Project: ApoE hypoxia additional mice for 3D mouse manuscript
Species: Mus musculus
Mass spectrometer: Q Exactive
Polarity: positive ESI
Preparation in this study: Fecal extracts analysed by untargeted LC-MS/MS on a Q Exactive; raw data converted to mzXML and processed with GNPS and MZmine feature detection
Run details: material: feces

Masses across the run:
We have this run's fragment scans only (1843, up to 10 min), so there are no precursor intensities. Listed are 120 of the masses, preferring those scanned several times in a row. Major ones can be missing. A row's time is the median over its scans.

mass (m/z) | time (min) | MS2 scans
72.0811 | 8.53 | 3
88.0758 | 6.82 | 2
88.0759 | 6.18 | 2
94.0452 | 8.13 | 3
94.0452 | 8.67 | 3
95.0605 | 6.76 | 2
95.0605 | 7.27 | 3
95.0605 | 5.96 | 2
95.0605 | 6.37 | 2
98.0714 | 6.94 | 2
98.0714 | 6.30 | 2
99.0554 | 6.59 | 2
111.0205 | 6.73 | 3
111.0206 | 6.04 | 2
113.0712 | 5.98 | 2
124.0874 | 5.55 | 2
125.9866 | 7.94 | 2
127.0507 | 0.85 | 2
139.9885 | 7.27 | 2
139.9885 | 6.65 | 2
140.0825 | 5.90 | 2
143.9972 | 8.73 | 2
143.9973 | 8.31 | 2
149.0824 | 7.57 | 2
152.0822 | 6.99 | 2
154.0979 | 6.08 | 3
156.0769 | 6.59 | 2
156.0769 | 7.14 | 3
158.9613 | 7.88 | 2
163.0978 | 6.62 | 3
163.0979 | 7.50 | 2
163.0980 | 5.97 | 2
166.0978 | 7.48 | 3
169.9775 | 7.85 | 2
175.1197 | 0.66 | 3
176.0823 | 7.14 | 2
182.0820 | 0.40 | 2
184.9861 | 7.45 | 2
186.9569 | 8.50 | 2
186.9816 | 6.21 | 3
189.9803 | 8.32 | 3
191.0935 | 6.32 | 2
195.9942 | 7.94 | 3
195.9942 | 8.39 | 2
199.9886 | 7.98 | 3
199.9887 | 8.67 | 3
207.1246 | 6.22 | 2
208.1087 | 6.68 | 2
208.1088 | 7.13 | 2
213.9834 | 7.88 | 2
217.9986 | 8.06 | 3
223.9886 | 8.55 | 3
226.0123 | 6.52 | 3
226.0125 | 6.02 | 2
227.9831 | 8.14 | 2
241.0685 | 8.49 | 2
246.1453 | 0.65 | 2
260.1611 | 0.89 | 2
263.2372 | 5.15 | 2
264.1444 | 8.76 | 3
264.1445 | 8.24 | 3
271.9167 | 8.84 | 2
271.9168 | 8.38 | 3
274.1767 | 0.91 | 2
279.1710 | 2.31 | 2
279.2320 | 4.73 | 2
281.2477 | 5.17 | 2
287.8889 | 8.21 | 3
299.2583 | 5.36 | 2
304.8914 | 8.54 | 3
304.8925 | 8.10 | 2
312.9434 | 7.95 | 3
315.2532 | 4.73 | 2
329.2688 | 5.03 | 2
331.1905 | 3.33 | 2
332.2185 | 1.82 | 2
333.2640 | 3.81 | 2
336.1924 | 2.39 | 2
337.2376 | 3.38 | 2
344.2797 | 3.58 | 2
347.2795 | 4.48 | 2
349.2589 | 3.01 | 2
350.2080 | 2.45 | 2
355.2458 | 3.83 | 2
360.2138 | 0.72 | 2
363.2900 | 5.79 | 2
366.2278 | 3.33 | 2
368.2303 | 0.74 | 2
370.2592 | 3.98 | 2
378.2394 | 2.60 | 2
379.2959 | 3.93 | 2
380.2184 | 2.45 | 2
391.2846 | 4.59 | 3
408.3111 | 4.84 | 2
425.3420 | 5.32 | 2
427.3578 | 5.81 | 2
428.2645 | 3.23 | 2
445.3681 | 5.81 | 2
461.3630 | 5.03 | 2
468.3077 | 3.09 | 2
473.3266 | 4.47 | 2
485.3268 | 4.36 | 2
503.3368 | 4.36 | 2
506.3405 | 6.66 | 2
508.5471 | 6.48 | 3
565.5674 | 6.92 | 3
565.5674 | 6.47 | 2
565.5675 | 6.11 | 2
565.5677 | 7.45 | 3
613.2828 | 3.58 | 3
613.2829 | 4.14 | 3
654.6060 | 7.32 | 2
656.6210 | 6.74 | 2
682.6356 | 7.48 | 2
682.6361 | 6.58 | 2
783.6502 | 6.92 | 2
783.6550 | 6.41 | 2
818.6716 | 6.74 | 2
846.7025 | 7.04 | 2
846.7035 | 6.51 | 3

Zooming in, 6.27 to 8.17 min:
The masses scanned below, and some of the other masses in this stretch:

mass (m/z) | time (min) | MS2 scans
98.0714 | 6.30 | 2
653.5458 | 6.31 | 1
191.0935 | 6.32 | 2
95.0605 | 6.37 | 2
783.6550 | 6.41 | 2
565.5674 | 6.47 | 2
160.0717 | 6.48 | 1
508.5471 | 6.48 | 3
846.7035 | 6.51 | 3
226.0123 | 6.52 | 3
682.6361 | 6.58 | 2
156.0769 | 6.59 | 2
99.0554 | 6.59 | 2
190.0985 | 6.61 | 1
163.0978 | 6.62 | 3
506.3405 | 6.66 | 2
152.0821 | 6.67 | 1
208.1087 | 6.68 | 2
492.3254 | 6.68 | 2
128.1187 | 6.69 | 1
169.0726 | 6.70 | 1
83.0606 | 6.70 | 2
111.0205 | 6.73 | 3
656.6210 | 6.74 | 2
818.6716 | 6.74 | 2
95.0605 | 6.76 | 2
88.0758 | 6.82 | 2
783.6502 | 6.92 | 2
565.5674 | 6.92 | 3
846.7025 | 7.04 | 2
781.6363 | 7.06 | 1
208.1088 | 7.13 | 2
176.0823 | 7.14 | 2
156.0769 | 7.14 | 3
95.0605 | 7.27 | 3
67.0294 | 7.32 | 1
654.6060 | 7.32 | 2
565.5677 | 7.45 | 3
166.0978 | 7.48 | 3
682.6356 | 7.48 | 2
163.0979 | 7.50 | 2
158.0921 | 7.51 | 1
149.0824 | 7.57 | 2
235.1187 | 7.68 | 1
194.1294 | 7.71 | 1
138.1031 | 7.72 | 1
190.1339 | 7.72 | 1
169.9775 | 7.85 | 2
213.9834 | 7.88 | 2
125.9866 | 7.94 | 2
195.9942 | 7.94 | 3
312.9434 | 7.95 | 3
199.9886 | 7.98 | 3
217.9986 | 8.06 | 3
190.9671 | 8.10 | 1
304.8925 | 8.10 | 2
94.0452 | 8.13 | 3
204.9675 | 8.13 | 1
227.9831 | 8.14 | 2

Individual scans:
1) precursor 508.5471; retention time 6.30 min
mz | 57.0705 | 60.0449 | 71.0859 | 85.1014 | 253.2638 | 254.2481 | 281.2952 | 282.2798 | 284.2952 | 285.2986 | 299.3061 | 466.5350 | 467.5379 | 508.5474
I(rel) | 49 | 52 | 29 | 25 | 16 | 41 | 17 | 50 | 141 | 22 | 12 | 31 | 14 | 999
Formula candidates: C34H70NO+ 0.69. The first would be C34H69NO as [M+H]+. Assuming C34H70NO+: peaks explained: 466.5350 C32H68N+, 284.2952 C18H38NO+, 282.2798 C18H36NO+, 254.2481 C16H32NO+, 85.1014 C6H13+, 71.0859 C5H11+, 60.0449 C2H6NO+, 57.0705 C4H9+.

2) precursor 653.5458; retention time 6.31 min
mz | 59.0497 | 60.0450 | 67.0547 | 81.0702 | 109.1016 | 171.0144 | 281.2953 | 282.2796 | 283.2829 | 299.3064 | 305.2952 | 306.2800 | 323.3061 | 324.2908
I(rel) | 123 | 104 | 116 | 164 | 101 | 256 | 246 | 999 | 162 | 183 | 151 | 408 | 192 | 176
Likely formula C38H72N2O6 ([M+H]+, ion C38H73N2O6+).
Assigned peaks: 324.2908 C20H38NO2+; 323.3061 C20H39N2O+; 306.2800 C20H36NO+; 305.2952 C20H37N2+; 299.3064 C18H39N2O+; 282.2796 C18H36NO+; 281.2953 C18H37N2+; 109.1016 C8H13+; 81.0702 C6H9+; 67.0547 C5H7+; 60.0450 C2H6NO+; 59.0497 C3H7O+

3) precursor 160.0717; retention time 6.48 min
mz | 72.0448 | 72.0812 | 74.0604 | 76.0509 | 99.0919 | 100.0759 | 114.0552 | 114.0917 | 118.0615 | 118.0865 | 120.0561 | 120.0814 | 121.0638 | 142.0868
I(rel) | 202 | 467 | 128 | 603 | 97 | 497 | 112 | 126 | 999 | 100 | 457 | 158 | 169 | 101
Likely formula C5H9N3O3 ([M+H]+, ion C5H10N3O3+).
Assigned peaks: 118.0615 C3H8N3O2+ (loss of C2H2O); 74.0604 C3H8NO+ (loss of C2H2N2O2); 72.0812 C4H10N+ (loss of CN2O3); 72.0448 C3H6NO+ (loss of C2H4N2O2)

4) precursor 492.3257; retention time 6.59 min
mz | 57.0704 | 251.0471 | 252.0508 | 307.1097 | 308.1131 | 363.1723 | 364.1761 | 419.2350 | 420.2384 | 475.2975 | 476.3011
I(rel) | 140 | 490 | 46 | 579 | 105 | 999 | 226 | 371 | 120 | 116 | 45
[M+NH4]+ of C28H43O4P; best candidate, uncertain: bis(2,4-ditert-butylphenyl) hydrogen phosphate, CC(C)(C)c1ccc(OP(=O)(O)Oc2ccc(C(C)(C)C)cc2C(C)(C)C)c(C(C)(C)C)c1. Likely class: Organic phosphoric acids and derivatives.
Possible structures for C28H43O4P [M+NH4]+ (probability): bis(2,4-ditert-butylphenyl) hydrogen phosphate, CC(C)(C)c1ccc(OP(=O)(O)Oc2ccc(C(C)(C)C)cc2C(C)(C)C)c(C(C)(C)C)c1, p=0.64; bis(2,6-ditert-butylphenyl) hydrogen phosphate, CC(C)(C)c1cccc(C(C)(C)C)c1OP(=O)(O)Oc1c(C(C)(C)C)cccc1C(C)(C)C, p=0.04; bis(3,5-ditert-butylphenyl) hydrogen phosphate, CC(C)(C)c1cc(OP(=O)(O)Oc2cc(C(C)(C)C)cc(C(C)(C)C)c2)cc(C(C)(C)C)c1, p=0.03; something else, p=0.29
Assigned peaks: 475.2975 C28H44O4P+ (loss of NH3); 419.2350 C24H36O4P+ (loss of C4H11N); 363.1723 C20H28O4P+ (loss of C8H19N); 307.1097 C16H20O4P+ (loss of C12H27N); 251.0471 C12H12O4P+; 57.0704 C4H9+

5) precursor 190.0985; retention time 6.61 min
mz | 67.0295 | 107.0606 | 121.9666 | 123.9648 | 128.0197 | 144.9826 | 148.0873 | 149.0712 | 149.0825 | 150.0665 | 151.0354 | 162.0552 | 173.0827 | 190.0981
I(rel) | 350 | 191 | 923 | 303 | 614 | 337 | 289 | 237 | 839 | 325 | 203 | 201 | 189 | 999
Tentative composition C10H12N3O+. This spectrum alone may not be enough to confirm it.

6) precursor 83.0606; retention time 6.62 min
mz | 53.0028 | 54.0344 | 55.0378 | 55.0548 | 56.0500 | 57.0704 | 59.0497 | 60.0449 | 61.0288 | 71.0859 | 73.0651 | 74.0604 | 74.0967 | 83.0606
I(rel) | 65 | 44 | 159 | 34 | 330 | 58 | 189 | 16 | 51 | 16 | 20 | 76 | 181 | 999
Likely formula C4H6N2 ([M+H]+, ion C4H7N2+).

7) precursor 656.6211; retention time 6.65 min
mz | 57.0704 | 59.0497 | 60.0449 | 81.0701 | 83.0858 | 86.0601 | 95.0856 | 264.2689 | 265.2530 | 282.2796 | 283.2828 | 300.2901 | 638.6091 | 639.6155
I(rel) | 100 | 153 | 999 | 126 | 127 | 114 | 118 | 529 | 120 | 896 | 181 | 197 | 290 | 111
A weak lead: Cer 40:0;O4, C40H81NO5, [M+H]+.
Assigned peaks: 638.6091 C40H80NO4+ (loss of H2O); 300.2901 C18H38NO2+; 282.2796 C18H36NO+; 265.2530 C18H33O+; 264.2689 C18H34N+; 95.0856 C7H11+; 86.0601 C4H8NO+; 83.0858 C6H11+; 81.0701 C6H9+; 60.0449 C2H6NO+; 59.0497 C3H7O+; 57.0704 C4H9+

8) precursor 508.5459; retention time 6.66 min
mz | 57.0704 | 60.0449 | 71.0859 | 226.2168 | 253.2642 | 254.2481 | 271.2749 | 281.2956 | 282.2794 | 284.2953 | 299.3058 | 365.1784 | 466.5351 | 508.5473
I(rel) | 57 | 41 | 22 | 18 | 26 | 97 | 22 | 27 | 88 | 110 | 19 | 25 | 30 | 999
Tentative composition C34H70NO+. This spectrum alone may not be enough to confirm it.
Possible structures for C34H69NO [M+H]+ (probability): CCCCCCCCCCCCCCCCCCCCCCCCCCCCCCCCNC(C)=O (in silico), p=0.08; N,N-dihexadecylacetamide, CCCCCCCCCCCCCCCCN(CCCCCCCCCCCCCCCC)C(C)=O, p=0.07; something else, p=0.85
Assigned peaks: 508.5473 C34H70NO+ precursor; 466.5351 C32H68N+ (loss of C2H2O); 284.2953 C18H38NO+; 282.2794 C18H36NO+; 254.2481 C16H32NO+; 226.2168 C14H28NO+; 71.0859 C5H11+; 60.0449 C2H6NO+; 57.0704 C4H9+

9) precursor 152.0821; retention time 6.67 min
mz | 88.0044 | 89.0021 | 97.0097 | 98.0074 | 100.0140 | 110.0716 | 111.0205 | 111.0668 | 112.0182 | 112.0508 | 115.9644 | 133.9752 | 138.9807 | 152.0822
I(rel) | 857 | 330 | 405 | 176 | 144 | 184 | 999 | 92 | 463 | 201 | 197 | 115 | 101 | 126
Tentative composition C7H10N3O+. This scan alone may not settle the call. Some main peaks are unassigned, so the spectrum may be mixed.

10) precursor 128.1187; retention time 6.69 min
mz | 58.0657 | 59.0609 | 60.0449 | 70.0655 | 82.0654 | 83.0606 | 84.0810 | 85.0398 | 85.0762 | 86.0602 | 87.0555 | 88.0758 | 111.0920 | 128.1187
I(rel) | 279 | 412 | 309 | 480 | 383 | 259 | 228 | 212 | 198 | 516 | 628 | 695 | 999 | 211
Tentative composition C6H14N3+. Another ion of the same compound would help confirm this.
Assigned peaks: 128.1187 C6H14N3+ precursor; 111.0920 C6H11N2+ (loss of NH3); 85.0762 C4H9N2+ (loss of C2H5N); 84.0810 C5H10N+ (loss of CH4N2); 83.0606 C4H7N2+ (loss of C2H7N); 82.0654 C5H8N+ (loss of CH6N2); 70.0655 C4H8N+ (loss of C2H6N2); 59.0609 C2H7N2+ (loss of C4H7N); 58.0657 C3H8N+ (loss of C3H6N2)

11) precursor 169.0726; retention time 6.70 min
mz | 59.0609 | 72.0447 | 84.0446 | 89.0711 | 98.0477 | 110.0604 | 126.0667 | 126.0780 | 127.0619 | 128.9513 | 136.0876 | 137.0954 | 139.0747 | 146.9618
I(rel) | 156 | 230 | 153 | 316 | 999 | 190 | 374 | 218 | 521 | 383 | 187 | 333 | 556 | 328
Likely formula C6H8N4O2 ([M+H]+, ion C6H9N4O2+).

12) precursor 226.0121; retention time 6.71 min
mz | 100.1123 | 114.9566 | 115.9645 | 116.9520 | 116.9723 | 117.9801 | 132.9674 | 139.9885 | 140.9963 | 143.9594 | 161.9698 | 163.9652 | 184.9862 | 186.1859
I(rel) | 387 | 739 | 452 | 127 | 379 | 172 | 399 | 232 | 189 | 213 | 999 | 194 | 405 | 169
Reads as inorganic or metal-containing ion.

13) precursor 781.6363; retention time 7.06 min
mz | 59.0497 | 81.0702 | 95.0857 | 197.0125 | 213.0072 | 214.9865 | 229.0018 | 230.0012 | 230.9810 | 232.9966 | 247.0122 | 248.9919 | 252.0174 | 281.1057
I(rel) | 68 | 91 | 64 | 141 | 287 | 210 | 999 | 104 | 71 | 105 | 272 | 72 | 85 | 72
Small ions: 95.0857 C7H11+, 81.0702 C6H9+, 59.0497 C3H7O+.

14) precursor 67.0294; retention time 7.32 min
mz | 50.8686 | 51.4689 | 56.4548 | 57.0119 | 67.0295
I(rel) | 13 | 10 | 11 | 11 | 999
Tentative composition C3H3N2+. May be an in-source fragment.

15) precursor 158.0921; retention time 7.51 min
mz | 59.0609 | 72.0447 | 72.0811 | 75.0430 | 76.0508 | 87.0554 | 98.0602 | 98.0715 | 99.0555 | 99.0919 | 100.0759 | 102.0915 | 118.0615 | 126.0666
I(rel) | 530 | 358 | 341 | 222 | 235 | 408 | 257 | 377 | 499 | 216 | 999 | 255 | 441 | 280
Mass differences fit CH4O to 126.0666, C2H4O2 to 98.0715. Formula candidates: C6H12N3O2+ 0.73. The first would be C6H11N3O2 as [M+H]+. Assuming C6H12N3O2+: assigned ions: 126.0666 C5H8N3O+, 118.0615 C3H8N3O2+, 102.0915 C5H12NO+, 100.0759 C5H10NO+, 99.0919 C5H11N2+, 99.0555 C4H7N2O+, 98.0715 C4H8N3+, 98.0602 C5H8NO+, 87.0554 C3H7N2O+, 72.0811 C4H10N+, 72.0447 C3H6NO+, 59.0609 C2H7N2+.

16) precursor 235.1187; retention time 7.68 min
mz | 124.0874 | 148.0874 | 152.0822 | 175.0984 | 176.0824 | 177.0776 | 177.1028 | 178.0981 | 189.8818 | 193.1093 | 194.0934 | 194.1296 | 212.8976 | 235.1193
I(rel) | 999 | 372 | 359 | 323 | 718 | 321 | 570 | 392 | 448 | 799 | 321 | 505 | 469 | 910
Tentative composition C11H15N4O2+.
Assigned peaks: 235.1193 C11H15N4O2+ precursor; 194.0934 C9H12N3O2+ (loss of C2H3N); 193.1093 C9H13N4O+ (loss of C2H2O); 178.0981 C9H12N3O+ (loss of C2H3NO); 177.1028 C10H13N2O+ (loss of CH2N2O); 177.0776 C8H9N4O+ (loss of C3H6O); 176.0824 C9H10N3O+ (loss of C2H5NO); 175.0984 C9H11N4+ (loss of C2H4O2); 152.0822 C7H10N3O+ (loss of C4H5NO); 148.0874 C8H10N3+ (loss of C3H5NO2); 124.0874 C6H10N3+ (loss of C5H5NO2)

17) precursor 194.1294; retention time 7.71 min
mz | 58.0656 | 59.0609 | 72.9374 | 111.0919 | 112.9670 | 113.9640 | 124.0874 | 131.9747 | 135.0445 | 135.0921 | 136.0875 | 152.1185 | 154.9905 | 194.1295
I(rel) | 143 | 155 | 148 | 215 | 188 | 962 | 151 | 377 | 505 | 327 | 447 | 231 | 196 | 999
Tentative composition C10H16N3O+. This scan alone may not settle the call.

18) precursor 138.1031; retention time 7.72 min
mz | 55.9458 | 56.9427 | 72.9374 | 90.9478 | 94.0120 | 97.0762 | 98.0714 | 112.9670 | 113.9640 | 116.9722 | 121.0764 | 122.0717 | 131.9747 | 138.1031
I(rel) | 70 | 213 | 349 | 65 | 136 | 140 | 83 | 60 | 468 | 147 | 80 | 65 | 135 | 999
The ion is C7H12N3+. This scan alone may not settle the call.

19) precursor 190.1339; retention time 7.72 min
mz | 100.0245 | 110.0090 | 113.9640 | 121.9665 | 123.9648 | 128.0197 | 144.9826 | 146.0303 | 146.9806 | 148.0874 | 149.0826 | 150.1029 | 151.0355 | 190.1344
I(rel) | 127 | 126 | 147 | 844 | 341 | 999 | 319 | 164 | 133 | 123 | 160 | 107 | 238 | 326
Tentative composition C11H16N3+. This spectrum alone may not be enough to confirm it. Some main peaks are unassigned, so the spectrum may be mixed.

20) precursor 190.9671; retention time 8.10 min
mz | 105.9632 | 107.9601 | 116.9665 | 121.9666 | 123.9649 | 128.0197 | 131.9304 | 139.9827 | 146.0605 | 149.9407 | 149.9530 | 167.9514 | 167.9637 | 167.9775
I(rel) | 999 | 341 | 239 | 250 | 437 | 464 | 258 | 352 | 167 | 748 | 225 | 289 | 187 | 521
Reads as inorganic or metal-containing ion.

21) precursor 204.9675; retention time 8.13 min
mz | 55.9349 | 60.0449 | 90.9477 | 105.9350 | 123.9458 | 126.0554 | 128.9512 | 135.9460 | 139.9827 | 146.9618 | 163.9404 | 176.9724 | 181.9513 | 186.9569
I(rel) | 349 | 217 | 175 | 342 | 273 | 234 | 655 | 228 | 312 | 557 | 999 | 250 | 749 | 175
Reads as inorganic or metal-containing ion.

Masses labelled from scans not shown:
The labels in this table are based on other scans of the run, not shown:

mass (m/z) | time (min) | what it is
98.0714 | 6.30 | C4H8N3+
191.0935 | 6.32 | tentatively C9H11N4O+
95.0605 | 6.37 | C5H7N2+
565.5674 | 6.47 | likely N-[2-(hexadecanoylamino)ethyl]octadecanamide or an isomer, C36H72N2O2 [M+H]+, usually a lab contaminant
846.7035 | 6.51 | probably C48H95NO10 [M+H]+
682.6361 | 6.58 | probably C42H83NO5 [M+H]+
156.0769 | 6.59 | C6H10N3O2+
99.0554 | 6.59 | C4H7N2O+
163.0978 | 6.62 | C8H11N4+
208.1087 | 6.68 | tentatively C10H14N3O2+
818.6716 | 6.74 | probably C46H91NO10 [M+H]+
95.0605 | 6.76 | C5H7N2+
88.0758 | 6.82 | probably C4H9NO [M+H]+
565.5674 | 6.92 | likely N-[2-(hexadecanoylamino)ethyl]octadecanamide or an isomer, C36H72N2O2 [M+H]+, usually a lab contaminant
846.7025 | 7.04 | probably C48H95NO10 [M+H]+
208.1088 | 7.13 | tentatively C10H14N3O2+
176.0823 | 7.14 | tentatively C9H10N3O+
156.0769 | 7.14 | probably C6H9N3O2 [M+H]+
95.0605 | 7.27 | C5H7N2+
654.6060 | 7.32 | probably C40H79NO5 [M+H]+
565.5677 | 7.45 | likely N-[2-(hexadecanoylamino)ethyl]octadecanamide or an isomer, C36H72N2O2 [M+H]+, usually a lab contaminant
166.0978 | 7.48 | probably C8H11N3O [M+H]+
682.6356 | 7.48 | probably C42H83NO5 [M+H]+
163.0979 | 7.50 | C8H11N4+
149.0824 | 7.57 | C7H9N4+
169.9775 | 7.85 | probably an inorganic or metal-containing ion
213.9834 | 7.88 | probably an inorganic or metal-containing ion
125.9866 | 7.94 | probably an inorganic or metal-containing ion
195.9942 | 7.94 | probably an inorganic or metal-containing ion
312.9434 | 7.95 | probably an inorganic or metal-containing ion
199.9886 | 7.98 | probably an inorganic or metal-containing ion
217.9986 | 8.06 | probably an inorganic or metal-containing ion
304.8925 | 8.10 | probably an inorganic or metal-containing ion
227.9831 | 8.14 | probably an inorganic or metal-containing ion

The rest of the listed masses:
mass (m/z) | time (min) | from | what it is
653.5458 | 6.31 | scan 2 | probably C38H72N2O6 [M+H]+
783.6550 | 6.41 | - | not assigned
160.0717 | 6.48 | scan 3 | probably C5H9N3O3 [M+H]+
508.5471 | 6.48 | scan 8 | tentatively C34H70NO+
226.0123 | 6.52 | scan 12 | probably an inorganic or metal-containing ion
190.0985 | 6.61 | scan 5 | tentatively C10H12N3O+
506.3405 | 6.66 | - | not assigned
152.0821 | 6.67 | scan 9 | tentatively C7H10N3O+ (the spectrum may be mixed)
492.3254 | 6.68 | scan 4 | tentatively bis(2,4-ditert-butylphenyl) hydrogen phosphate, C28H43O4P [M+NH4]+, usually a lab contaminant
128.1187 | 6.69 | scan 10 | tentatively C6H14N3+
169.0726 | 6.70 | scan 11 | probably C6H8N4O2 [M+H]+
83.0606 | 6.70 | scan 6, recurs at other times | probably C4H6N2 [M+H]+ (perhaps background, or a peak's tail)
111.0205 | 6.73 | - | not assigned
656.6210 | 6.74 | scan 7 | tentatively Cer 40:0;O4, C40H81NO5 [M+H]+
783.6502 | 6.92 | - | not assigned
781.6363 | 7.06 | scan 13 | not assigned
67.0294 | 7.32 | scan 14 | tentatively C3H3N2+
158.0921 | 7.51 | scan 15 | not assigned
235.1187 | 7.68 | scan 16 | tentatively C11H15N4O2+
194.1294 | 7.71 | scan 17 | tentatively C10H16N3O+
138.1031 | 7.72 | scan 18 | probably C7H12N3+
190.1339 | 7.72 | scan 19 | tentatively C11H16N3+ (the spectrum may be mixed)
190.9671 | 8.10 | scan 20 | probably an inorganic or metal-containing ion
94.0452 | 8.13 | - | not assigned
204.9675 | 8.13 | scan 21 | probably an inorganic or metal-containing ion